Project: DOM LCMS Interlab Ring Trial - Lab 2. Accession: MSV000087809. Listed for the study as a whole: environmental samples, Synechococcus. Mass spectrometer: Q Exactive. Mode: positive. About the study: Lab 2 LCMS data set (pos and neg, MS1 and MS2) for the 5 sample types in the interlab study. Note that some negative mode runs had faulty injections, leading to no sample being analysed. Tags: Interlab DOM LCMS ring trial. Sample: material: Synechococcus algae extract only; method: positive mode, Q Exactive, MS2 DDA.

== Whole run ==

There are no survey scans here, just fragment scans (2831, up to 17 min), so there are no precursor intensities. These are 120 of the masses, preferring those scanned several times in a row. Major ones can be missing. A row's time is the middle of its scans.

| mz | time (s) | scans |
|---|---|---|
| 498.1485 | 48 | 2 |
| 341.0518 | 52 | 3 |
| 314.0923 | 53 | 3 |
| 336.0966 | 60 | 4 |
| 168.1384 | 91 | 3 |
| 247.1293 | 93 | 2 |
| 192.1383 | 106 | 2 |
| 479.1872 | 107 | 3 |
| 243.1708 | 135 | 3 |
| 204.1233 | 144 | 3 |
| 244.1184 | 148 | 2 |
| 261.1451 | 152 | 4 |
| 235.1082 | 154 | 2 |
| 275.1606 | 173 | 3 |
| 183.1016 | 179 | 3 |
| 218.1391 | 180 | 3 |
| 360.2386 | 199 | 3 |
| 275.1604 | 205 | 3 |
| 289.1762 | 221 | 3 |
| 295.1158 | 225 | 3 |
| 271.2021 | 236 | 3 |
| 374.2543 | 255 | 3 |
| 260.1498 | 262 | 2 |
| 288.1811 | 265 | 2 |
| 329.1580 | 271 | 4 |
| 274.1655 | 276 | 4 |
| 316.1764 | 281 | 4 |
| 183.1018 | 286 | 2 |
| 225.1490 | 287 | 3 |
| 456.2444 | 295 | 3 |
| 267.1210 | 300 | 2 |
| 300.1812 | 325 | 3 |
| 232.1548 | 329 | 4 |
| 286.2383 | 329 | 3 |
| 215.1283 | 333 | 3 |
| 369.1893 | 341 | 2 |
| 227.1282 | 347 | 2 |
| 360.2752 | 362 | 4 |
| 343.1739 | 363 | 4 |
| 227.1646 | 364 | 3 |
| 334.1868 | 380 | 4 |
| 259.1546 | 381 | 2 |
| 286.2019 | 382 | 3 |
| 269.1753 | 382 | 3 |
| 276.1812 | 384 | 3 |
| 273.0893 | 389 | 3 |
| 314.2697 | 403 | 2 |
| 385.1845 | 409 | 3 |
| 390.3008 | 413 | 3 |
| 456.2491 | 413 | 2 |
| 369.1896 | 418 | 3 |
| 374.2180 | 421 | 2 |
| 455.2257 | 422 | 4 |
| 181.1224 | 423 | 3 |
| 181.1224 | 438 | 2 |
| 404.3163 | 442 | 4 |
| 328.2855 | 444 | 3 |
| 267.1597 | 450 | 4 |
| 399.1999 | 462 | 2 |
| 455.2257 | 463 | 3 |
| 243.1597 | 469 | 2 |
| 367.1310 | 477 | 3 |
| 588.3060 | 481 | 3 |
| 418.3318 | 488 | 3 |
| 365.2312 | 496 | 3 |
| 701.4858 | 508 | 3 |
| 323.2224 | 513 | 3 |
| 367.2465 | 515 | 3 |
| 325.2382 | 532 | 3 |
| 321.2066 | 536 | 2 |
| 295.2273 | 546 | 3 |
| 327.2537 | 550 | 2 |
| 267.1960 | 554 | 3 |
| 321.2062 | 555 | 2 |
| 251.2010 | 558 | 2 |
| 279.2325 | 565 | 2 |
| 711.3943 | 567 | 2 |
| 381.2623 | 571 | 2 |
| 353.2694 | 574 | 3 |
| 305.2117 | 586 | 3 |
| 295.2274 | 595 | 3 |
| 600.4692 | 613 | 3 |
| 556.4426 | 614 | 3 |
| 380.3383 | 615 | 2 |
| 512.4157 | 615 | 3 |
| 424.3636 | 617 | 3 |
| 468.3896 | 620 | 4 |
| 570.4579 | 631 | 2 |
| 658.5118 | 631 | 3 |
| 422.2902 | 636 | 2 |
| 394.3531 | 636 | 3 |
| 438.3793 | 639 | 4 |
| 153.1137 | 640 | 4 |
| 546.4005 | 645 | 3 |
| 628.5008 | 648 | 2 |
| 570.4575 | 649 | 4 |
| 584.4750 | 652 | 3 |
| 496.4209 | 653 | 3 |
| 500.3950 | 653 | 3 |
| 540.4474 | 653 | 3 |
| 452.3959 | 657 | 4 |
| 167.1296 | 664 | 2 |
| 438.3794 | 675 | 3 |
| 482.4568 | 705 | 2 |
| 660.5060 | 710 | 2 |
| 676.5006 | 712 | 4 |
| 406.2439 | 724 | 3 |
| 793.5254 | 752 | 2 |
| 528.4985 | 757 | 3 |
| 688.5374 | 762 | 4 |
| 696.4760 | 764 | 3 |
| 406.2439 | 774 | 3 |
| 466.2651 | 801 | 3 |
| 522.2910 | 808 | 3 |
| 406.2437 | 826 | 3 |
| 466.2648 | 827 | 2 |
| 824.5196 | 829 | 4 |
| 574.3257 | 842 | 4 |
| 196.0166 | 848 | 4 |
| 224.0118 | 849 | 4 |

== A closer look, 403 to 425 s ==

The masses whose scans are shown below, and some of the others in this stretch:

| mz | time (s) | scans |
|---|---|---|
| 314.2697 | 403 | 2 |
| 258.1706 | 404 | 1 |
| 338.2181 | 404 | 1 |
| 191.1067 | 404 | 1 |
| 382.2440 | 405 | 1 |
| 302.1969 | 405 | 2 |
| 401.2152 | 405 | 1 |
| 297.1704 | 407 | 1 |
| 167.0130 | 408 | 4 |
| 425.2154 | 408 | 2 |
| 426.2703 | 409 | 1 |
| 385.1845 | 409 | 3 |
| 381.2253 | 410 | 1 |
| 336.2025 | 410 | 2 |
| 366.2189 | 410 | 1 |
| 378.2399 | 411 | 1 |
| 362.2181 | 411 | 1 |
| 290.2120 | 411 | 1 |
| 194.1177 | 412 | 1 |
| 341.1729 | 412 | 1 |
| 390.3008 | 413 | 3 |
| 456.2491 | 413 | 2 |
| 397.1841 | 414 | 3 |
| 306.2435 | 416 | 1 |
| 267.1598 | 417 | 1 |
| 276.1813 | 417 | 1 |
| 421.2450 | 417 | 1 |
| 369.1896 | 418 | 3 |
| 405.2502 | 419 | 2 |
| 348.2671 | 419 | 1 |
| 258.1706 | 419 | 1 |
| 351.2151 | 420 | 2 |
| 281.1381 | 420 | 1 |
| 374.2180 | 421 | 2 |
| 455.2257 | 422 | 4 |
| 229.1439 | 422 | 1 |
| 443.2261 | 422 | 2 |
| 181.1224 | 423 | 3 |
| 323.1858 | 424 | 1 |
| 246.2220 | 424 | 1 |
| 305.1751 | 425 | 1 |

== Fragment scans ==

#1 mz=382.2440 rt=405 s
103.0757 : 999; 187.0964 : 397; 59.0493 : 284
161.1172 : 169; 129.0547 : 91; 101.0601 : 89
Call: Ion C17H36NO8+, likely [M+NH4]+ of C17H32O8; structure open. (p = 0.94).
Peak assignments:
  59.0493 C3H7O+
  101.0601 C5H9O2+
  103.0757 C5H11O2+
  129.0547 C6H9O3+
  161.1172 C8H17O3+
  187.0964 C9H15O4+

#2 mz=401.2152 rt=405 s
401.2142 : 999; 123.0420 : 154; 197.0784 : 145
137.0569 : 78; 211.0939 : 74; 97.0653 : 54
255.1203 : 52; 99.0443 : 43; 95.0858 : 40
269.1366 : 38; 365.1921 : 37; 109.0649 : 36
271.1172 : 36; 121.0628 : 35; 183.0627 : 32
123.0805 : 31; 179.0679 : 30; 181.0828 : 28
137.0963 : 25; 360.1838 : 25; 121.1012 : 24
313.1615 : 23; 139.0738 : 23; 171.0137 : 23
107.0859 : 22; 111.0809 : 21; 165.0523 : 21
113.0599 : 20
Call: Ion formula probably C16H29N6O6+. This spectrum alone may not be enough to confirm it. (p = 0.62).
Peak assignments:
  95.0858 C7H11+
  97.0653 C6H9O+
  99.0443 C5H7O2+
  107.0859 C8H11+
  109.0649 C7H9O+
  111.0809 C7H11O+
  113.0599 C6H9O2+
  121.0628 C6H7N3+•
  179.0679 C6H7N6O+
  197.0784 C6H9N6O2+
  211.0939 C7H11N6O2+
  255.1203 C9H15N6O3+
  269.1366 C10H17N6O3+
  313.1615 C12H21N6O4+ loss of C4H8O2
  365.1921 C16H25N6O4+ loss of 2 H2O
  401.2142 C16H29N6O6+ precursor

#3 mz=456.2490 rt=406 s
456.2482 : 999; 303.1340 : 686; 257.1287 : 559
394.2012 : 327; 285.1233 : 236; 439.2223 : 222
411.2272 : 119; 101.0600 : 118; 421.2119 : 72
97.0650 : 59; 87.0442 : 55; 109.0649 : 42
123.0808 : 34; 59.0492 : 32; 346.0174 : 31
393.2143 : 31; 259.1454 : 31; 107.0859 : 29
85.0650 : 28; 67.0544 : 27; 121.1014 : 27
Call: The ion is C25H34N3O5+. (p = 0.99).
Peak assignments:
  59.0492 C3H7O+
  67.0544 C5H7+
  85.0650 C5H9O+
  87.0442 C4H7O2+
  97.0650 C6H9O+
  101.0600 C5H9O2+
  107.0859 C8H11+
  109.0649 C7H9O+
  257.1287 C15H17N2O2+
  259.1454 C15H19N2O2+
  285.1233 C16H17N2O3+
  303.1340 C16H19N2O4+
  394.2012 C24H28NO4+ loss of CH6N2O
  411.2272 C24H31N2O4+ loss of CH3NO
  421.2119 C25H29N2O4+ loss of H2O + NH3
  439.2223 C25H31N2O5+ loss of NH3
  456.2482 C25H34N3O5+ precursor

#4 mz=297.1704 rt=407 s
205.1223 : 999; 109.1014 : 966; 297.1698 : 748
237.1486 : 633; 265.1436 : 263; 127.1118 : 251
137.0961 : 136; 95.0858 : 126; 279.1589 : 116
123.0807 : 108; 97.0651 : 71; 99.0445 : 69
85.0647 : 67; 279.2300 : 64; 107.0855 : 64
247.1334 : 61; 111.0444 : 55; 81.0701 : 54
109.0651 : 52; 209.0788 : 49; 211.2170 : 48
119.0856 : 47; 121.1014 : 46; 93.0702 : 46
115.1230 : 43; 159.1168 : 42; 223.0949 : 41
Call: The ion is C16H25O5+. (p = 0.99).
Peak assignments:
  81.0701 C6H9+
  85.0647 C5H9O+
  93.0702 C7H9+
  95.0858 C7H11+
  97.0651 C6H9O+
  99.0445 C5H7O2+
  107.0855 C8H11+
  109.0651 C7H9O+
  109.1014 C8H13+
  111.0444 C6H7O2+
  119.0856 C9H11+
  127.1118 C8H15O+
  159.1168 C12H15+
  205.1223 C13H17O2+ loss of C3H8O3
  237.1486 C14H21O3+ loss of C2H4O2
  247.1334 C15H19O3+
  265.1436 C15H21O4+ loss of CH4O
  279.1589 C16H23O4+ loss of H2O
  297.1698 C16H25O5+ precursor

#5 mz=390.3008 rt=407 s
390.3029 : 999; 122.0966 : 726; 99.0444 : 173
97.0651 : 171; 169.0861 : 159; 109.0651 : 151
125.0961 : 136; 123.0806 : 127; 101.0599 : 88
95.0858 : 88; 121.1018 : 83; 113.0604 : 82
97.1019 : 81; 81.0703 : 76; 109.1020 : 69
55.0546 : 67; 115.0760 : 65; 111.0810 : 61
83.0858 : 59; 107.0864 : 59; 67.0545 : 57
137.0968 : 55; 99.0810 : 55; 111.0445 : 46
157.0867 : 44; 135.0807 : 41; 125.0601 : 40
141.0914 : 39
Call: Ion C24H40NO3+, likely [M+H]+ of C24H39NO3; structure open. (p = 0.85).
Peak assignments:
  55.0546 C4H7+
  67.0545 C5H7+
  81.0703 C6H9+
  83.0858 C6H11+
  95.0858 C7H11+
  97.0651 C6H9O+
  97.1019 C7H13+
  99.0444 C5H7O2+
  99.0810 C6H11O+
  101.0599 C5H9O2+
  107.0864 C8H11+
  109.0651 C7H9O+
  109.1020 C8H13+
  111.0445 C6H7O2+
  111.0810 C7H11O+
  113.0604 C6H9O2+
  115.0760 C6H11O2+
  122.0966 C8H12N+
  125.0601 C7H9O2+
  135.0807 C9H11O+
  141.0914 C8H13O2+
  157.0867 C8H13O3+
  169.0861 C9H13O3+
  390.3029 C24H40NO3+ precursor

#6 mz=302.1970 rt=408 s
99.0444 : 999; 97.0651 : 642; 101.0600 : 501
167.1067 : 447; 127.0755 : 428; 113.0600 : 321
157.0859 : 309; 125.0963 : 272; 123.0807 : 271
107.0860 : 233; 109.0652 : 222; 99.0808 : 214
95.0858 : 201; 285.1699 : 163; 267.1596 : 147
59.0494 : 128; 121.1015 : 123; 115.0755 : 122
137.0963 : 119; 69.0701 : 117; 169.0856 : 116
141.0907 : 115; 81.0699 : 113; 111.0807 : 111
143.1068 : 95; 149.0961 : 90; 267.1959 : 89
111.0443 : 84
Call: The ion is C15H28NO5+. (p = 0.98).
Peak assignments:
  59.0494 C3H7O+
  69.0701 C5H9+
  81.0699 C6H9+
  95.0858 C7H11+
  97.0651 C6H9O+
  99.0444 C5H7O2+
  99.0808 C6H11O+
  101.0600 C5H9O2+
  107.0860 C8H11+
  109.0652 C7H9O+
  111.0443 C6H7O2+
  111.0807 C7H11O+
  113.0600 C6H9O2+
  115.0755 C6H11O2+
  127.0755 C7H11O2+
  141.0907 C8H13O2+
  143.1068 C8H15O2+
  149.0961 C10H13O+
  157.0859 C8H13O3+
  167.1067 C10H15O2+
  169.0856 C9H13O3+
  267.1596 C15H23O4+ loss of H2O + NH3
  285.1699 C15H25O5+ loss of NH3

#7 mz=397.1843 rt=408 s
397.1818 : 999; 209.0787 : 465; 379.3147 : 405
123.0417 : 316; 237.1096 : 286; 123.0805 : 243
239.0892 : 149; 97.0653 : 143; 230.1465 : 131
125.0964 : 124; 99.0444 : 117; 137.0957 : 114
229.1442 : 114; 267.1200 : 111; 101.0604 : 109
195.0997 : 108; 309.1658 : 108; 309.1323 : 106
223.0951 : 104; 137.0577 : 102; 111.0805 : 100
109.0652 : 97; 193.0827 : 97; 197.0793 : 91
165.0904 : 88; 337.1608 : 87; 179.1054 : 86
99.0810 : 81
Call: Ion C18H30NaO8+, likely [M+Na]+ of C18H30O8; structure open. (p = 0.76).
Peak assignments:
  97.0653 C6H9O+
  99.0444 C5H7O2+
  99.0810 C6H11O+
  101.0604 C5H9O2+
  109.0652 C7H9O+
  111.0805 C7H11O+
  123.0417 C5H8NaO2+
  137.0577 C6H10NaO2+
  165.0904 C10H13O2+
  179.1054 C9H16NaO2+
  193.0827 C9H14NaO3+
  195.0997 C9H16NaO3+
  197.0793 C8H14NaO4+
  209.0787 C9H14NaO4+
  223.0951 C10H16NaO4+
  229.1442 C12H21O4+
  237.1096 C11H18NaO4+
  239.0892 C10H16NaO5+
  267.1200 C12H20NaO5+
  309.1323 C14H22NaO6+ loss of C4H8O2
  397.1818 C18H30NaO8+ precursor

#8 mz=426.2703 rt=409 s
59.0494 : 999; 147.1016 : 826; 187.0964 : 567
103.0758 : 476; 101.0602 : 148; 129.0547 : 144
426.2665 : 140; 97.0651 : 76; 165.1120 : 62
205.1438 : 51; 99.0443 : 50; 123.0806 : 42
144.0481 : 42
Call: Ion formula probably C19H40NO9+. (p = 0.56).
Peak assignments:
  59.0494 C3H7O+
  97.0651 C6H9O+
  99.0443 C5H7O2+
  101.0602 C5H9O2+
  103.0758 C5H11O2+
  129.0547 C6H9O3+
  147.1016 C7H15O3+
  165.1120 C7H17O4+
  187.0964 C9H15O4+
  205.1438 C10H21O4+
  426.2665 C19H40NO9+ precursor

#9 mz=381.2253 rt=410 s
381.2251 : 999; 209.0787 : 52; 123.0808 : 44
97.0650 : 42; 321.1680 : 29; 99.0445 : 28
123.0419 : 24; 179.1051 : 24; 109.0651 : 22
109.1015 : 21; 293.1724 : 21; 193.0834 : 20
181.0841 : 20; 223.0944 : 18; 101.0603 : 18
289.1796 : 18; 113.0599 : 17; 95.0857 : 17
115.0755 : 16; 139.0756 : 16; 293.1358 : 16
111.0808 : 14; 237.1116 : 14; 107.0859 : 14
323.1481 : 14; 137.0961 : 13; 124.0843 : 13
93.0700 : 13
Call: Small ions: 115.0755 C6H11O2+, 113.0599 C6H9O2+, 111.0808 C7H11O+, 109.1015 C8H13+, 109.0651 C7H9O+, 107.0859 C8H11+, 101.0603 C5H9O2+, 99.0445 C5H7O2+, 97.0650 C6H9O+, 95.0857 C7H11+, 93.0700 C7H9+. Ranked ion formulas (unconfirmed): C19H34NaO6+ 0.15.

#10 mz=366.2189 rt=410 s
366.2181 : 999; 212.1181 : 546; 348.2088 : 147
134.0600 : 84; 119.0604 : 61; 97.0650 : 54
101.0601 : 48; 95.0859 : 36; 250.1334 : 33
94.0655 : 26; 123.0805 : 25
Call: Ion C22H28N3O2+, likely [M+H]+ of C22H27N3O2; structure open. (p = 0.85).
Peak assignments:
  94.0655 C6H8N+
  95.0859 C7H11+
  97.0650 C6H9O+
  101.0601 C5H9O2+
  119.0604 C7H7N2+
  134.0600 C8H8NO+
  212.1181 C13H14N3+
  250.1334 C16H16N3+
  348.2088 C22H26N3O+ loss of H2O
  366.2181 C22H28N3O2+ precursor

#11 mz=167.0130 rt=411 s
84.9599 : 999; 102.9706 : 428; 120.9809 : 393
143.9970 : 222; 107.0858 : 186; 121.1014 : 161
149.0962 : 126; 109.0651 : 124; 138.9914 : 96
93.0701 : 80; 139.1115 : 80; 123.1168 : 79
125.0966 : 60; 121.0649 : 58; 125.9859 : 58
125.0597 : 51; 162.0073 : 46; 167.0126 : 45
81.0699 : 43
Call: Reads as inorganic or metal-containing ion. (p = 0.80)

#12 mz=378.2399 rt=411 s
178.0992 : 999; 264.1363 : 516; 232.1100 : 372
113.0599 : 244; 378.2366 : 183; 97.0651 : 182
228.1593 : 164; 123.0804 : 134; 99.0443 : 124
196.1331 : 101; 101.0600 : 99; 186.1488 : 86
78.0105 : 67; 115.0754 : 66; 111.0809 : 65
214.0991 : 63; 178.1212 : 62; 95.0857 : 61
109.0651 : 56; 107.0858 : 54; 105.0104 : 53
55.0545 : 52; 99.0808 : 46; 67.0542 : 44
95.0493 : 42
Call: Small ions: 115.0754 C6H11O2+, 113.0599 C6H9O2+, 111.0809 C7H11O+, 109.0651 C7H9O+, 107.0858 C8H11+, 101.0600 C5H9O2+, 99.0443 C5H7O2+, 97.0651 C6H9O+, 95.0857 C7H11+, 55.0545 C4H7+. Ranked ion formulas (unconfirmed): C20H32N3O4+ 0.19; C18H37NO5P+ 0.12.

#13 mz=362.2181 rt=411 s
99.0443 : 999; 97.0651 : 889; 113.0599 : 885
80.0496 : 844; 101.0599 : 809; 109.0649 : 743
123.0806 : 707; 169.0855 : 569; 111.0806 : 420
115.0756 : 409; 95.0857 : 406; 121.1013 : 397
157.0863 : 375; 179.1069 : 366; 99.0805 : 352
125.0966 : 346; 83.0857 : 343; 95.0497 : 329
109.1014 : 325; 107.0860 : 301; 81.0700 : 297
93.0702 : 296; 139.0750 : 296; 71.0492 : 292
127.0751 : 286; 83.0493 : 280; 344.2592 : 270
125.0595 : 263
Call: The ion is C17H32NO7+. (p = 0.98).
Peak assignments:
  71.0492 C4H7O+
  81.0700 C6H9+
  83.0493 C5H7O+
  83.0857 C6H11+
  93.0702 C7H9+
  95.0497 C6H7O+
  95.0857 C7H11+
  97.0651 C6H9O+
  99.0443 C5H7O2+
  99.0805 C6H11O+
  101.0599 C5H9O2+
  107.0860 C8H11+
  109.0649 C7H9O+
  109.1014 C8H13+
  111.0806 C7H11O+
  113.0599 C6H9O2+
  115.0756 C6H11O2+
  125.0595 C7H9O2+
  127.0751 C7H11O2+
  139.0750 C8H11O2+
  157.0863 C8H13O3+
  169.0855 C9H13O3+
  179.1069 C11H15O2+

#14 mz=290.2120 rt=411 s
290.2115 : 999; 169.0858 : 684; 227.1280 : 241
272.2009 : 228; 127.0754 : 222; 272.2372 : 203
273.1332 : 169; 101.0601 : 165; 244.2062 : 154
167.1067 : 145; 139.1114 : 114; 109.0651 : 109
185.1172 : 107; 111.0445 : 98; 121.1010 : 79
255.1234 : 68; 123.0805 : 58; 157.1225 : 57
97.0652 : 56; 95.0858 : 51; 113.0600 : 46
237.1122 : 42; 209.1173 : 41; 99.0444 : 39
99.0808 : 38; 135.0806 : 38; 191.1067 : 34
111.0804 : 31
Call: Ion formula probably C18H28NO2+.

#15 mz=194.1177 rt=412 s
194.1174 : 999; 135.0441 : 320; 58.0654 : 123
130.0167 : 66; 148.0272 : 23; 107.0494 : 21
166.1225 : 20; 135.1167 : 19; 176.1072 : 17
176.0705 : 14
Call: [M]+ of C11H16NO2; a weak lead is (4-carboxyphenyl)methyl-trimethylazanium, C[N+](C)(C)Cc1ccc(C(=O)O)cc1 or something close to it. (p = 0.52).
Peak assignments:
  58.0654 C3H8N+
  107.0494 C7H7O+ loss of C4H9NO
  135.0441 C8H7O2+ loss of C3H9N
  135.1167 C10H15+ loss of CHNO2
  166.1225 C10H16NO+ loss of CO
  176.1072 C11H14NO+ loss of H2O
  194.1174 C11H16NO2+ precursor
Candidates for C11H16NO2 [M]+, with the chance of each:
  (4-carboxyphenyl)methyl-trimethylazanium, C[N+](C)(C)Cc1ccc(C(=O)O)cc1 (0.33)
  (3-carboxyphenyl)methyl-trimethylazanium, C[N+](C)(C)Cc1cccc(C(=O)O)c1 (0.06)
  other (0.61)

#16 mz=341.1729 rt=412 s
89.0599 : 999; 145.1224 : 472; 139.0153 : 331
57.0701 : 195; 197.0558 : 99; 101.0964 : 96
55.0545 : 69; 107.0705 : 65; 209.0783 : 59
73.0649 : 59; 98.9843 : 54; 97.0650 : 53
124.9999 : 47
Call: Ion formula probably C14H30O7P+. (p = 0.75).
Peak assignments:
  55.0545 C4H7+
  57.0701 C4H9+
  73.0649 C4H9O+
  89.0599 C4H9O2+
  97.0650 C6H9O+
  98.9843 H4O4P+
  101.0964 C6H13O+
  107.0705 C4H11O3+
  124.9999 C2H6O4P+
  139.0153 C3H8O4P+
  145.1224 C8H17O2+

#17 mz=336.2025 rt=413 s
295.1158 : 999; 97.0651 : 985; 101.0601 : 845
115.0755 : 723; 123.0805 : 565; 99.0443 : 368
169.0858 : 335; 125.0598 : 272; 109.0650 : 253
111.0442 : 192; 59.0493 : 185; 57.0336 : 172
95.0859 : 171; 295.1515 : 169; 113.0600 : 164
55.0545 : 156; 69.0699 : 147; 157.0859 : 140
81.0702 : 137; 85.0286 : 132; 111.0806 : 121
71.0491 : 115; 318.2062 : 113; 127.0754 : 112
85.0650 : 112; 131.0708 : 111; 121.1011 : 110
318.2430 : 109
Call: Ion C15H30NO7+, likely [M+NH4]+ of C15H26O7; structure open. (p = 0.87).
Peak assignments:
  55.0545 C4H7+
  57.0336 C3H5O+
  59.0493 C3H7O+
  69.0699 C5H9+
  71.0491 C4H7O+
  81.0702 C6H9+
  85.0286 C4H5O2+
  85.0650 C5H9O+
  95.0859 C7H11+
  97.0651 C6H9O+
  99.0443 C5H7O2+
  101.0601 C5H9O2+
  109.0650 C7H9O+
  111.0442 C6H7O2+
  111.0806 C7H11O+
  113.0600 C6H9O2+
  115.0755 C6H11O2+
  125.0598 C7H9O2+
  127.0754 C7H11O2+
  131.0708 C6H11O3+
  157.0859 C8H13O3+
  169.0858 C9H13O3+

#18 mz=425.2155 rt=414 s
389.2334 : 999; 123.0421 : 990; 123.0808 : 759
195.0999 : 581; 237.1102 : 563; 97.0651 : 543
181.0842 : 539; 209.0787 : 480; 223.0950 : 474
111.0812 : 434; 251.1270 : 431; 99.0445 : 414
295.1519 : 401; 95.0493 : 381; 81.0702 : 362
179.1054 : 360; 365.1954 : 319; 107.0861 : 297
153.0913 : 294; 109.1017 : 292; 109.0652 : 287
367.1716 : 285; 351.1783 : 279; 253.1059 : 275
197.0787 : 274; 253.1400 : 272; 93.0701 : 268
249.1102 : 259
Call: Small ions: 111.0812 C7H11O+, 109.1017 C8H13+, 109.0652 C7H9O+, 107.0861 C8H11+, 99.0445 C5H7O2+, 97.0651 C6H9O+, 95.0493 C6H7O+, 93.0701 C7H9+, 81.0702 C6H9+.

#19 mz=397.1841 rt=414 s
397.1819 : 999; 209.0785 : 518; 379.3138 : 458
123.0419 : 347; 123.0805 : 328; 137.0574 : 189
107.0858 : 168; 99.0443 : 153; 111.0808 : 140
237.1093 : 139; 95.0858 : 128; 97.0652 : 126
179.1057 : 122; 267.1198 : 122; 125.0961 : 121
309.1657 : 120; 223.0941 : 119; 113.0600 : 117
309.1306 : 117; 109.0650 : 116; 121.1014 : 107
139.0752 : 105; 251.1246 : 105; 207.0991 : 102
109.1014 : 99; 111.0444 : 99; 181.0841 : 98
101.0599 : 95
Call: Ion C18H30NaO8+, likely [M+Na]+ of C18H30O8; structure open. (p = 0.77).
Peak assignments:
  95.0858 C7H11+
  97.0652 C6H9O+
  99.0443 C5H7O2+
  101.0599 C5H9O2+
  107.0858 C8H11+
  109.0650 C7H9O+
  109.1014 C8H13+
  111.0444 C6H7O2+
  111.0808 C7H11O+
  113.0600 C6H9O2+
  123.0419 C5H8NaO2+
  137.0574 C6H10NaO2+
  139.0752 C8H11O2+
  181.0841 C8H14NaO3+
  207.0991 C10H16NaO3+
  209.0785 C9H14NaO4+
  223.0941 C10H16NaO4+
  237.1093 C11H18NaO4+
  251.1246 C12H20NaO4+
  267.1198 C12H20NaO5+
  309.1306 C14H22NaO6+ loss of C4H8O2
  397.1819 C18H30NaO8+ precursor

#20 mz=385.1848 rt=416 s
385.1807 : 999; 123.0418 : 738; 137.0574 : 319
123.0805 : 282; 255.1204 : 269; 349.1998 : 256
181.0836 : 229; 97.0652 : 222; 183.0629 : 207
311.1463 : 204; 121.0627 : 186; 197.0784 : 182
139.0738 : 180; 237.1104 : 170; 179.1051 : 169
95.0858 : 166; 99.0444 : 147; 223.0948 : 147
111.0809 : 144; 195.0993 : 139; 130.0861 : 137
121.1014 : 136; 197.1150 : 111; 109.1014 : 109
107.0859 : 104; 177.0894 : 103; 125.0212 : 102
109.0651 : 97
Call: Small ions: 130.0861 C6H12NO2+, 111.0809 C7H11O+, 109.1014 C8H13+, 109.0651 C7H9O+, 107.0859 C8H11+, 99.0444 C5H7O2+, 97.0652 C6H9O+, 95.0858 C7H11+.

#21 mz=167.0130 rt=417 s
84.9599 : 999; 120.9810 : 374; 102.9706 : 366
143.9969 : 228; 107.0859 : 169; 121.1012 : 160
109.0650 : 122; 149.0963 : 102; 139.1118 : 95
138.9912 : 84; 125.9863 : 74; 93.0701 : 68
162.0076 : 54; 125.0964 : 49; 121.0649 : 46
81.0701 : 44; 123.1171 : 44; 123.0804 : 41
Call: Reads as inorganic or metal-containing ion. (p = 0.80)

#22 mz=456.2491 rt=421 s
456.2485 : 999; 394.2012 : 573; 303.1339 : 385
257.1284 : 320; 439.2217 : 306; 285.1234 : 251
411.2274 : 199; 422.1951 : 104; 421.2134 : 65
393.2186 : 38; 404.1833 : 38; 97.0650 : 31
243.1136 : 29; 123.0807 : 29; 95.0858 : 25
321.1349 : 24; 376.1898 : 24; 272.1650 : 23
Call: The ion is C25H34N3O5+. (p = 0.99).
Peak assignments:
  95.0858 C7H11+
  97.0650 C6H9O+
  243.1136 C14H15N2O2+
  257.1284 C15H17N2O2+
  272.1650 C17H22NO2+
  285.1234 C16H17N2O3+
  303.1339 C16H19N2O4+
  376.1898 C24H26NO3+
  393.2186 C24H29N2O3+ loss of CH5NO2
  394.2012 C24H28NO4+ loss of CH6N2O
  411.2274 C24H31N2O4+ loss of CH3NO
  421.2134 C25H29N2O4+ loss of H2O + NH3
  439.2217 C25H31N2O5+ loss of NH3
  456.2485 C25H34N3O5+ precursor

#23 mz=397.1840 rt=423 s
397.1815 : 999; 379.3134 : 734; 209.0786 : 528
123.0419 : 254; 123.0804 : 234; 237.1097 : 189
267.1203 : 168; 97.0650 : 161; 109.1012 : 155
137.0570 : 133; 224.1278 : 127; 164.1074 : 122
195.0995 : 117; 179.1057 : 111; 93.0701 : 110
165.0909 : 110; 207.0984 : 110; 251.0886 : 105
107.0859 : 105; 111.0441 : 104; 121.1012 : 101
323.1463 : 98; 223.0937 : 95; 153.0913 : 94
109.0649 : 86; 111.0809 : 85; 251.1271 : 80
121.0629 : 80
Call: Ion C18H30NaO8+, likely [M+Na]+ of C18H30O8; structure open. (p = 0.76).
Peak assignments:
  93.0701 C7H9+
  97.0650 C6H9O+
  107.0859 C8H11+
  109.0649 C7H9O+
  109.1012 C8H13+
  111.0441 C6H7O2+
  111.0809 C7H11O+
  121.0629 C6H10NaO+
  123.0419 C5H8NaO2+
  137.0570 C6H10NaO2+
  153.0913 C9H13O2+
  165.0909 C10H13O2+
  195.0995 C9H16NaO3+
  207.0984 C10H16NaO3+
  209.0786 C9H14NaO4+
  223.0937 C10H16NaO4+
  237.1097 C11H18NaO4+
  251.0886 C11H16NaO5+
  251.1271 C14H19O4+
  267.1203 C12H20NaO5+
  323.1463 C15H24NaO6+ loss of C3H6O2
  397.1815 C18H30NaO8+ precursor

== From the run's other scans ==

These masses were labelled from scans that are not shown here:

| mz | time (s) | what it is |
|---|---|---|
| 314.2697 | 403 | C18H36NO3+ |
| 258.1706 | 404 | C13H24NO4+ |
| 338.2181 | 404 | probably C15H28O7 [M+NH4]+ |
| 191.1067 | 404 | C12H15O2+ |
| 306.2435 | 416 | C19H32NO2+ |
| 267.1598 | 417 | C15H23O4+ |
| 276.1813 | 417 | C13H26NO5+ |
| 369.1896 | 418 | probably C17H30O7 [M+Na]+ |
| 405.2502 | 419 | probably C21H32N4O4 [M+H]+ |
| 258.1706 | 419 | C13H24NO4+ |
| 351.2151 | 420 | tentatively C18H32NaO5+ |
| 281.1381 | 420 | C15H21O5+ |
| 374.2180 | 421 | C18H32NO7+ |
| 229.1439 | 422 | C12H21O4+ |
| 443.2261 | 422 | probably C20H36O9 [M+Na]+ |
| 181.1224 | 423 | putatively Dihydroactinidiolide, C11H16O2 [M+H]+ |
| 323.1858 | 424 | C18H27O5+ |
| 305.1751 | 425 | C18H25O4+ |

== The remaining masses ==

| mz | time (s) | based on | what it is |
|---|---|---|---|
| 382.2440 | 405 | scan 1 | probably C17H32O8 [M+NH4]+ |
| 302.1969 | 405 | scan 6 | C15H28NO5+ |
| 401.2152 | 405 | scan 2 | tentatively C16H29N6O6+ |
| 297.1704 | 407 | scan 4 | C16H25O5+ |
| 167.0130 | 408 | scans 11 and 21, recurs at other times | probably an inorganic or metal-containing ion (perhaps background, or a peak's tail) |
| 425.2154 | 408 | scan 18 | unknown |
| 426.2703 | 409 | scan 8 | tentatively C19H40NO9+ |
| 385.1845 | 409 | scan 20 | unknown |
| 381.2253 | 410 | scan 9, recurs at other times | unknown (perhaps background, or a peak's tail) |
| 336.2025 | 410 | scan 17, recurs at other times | probably C15H26O7 [M+NH4]+ (perhaps background, or a peak's tail) |
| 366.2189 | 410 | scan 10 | probably C22H27N3O2 [M+H]+ |
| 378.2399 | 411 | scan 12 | unknown |
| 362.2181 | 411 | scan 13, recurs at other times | C17H32NO7+ (perhaps background, or a peak's tail) |
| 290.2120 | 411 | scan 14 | tentatively C18H28NO2+ |
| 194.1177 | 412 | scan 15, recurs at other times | tentatively (4-carboxyphenyl)methyl-trimethylazanium or an isomer, C11H16NO2 [M]+, usually a lab contaminant (perhaps background, or a peak's tail) |
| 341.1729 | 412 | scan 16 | tentatively C14H30O7P+ |
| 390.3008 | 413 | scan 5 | probably C24H39NO3 [M+H]+ |
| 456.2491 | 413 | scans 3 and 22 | C25H34N3O5+ |
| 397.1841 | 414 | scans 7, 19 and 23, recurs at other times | probably C18H30O8 [M+Na]+ (perhaps background, or a peak's tail) |
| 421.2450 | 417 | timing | probably [M+H]+ of the molecule that gives 443.2261 (C20H36O9) |
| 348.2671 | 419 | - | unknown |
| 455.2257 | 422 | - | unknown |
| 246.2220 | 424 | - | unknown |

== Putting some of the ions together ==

- At 422 s, 2 masses probably come from one molecule, C20H36O9: 443.2261 [M+Na]+ and 421.2450 [M+H]+.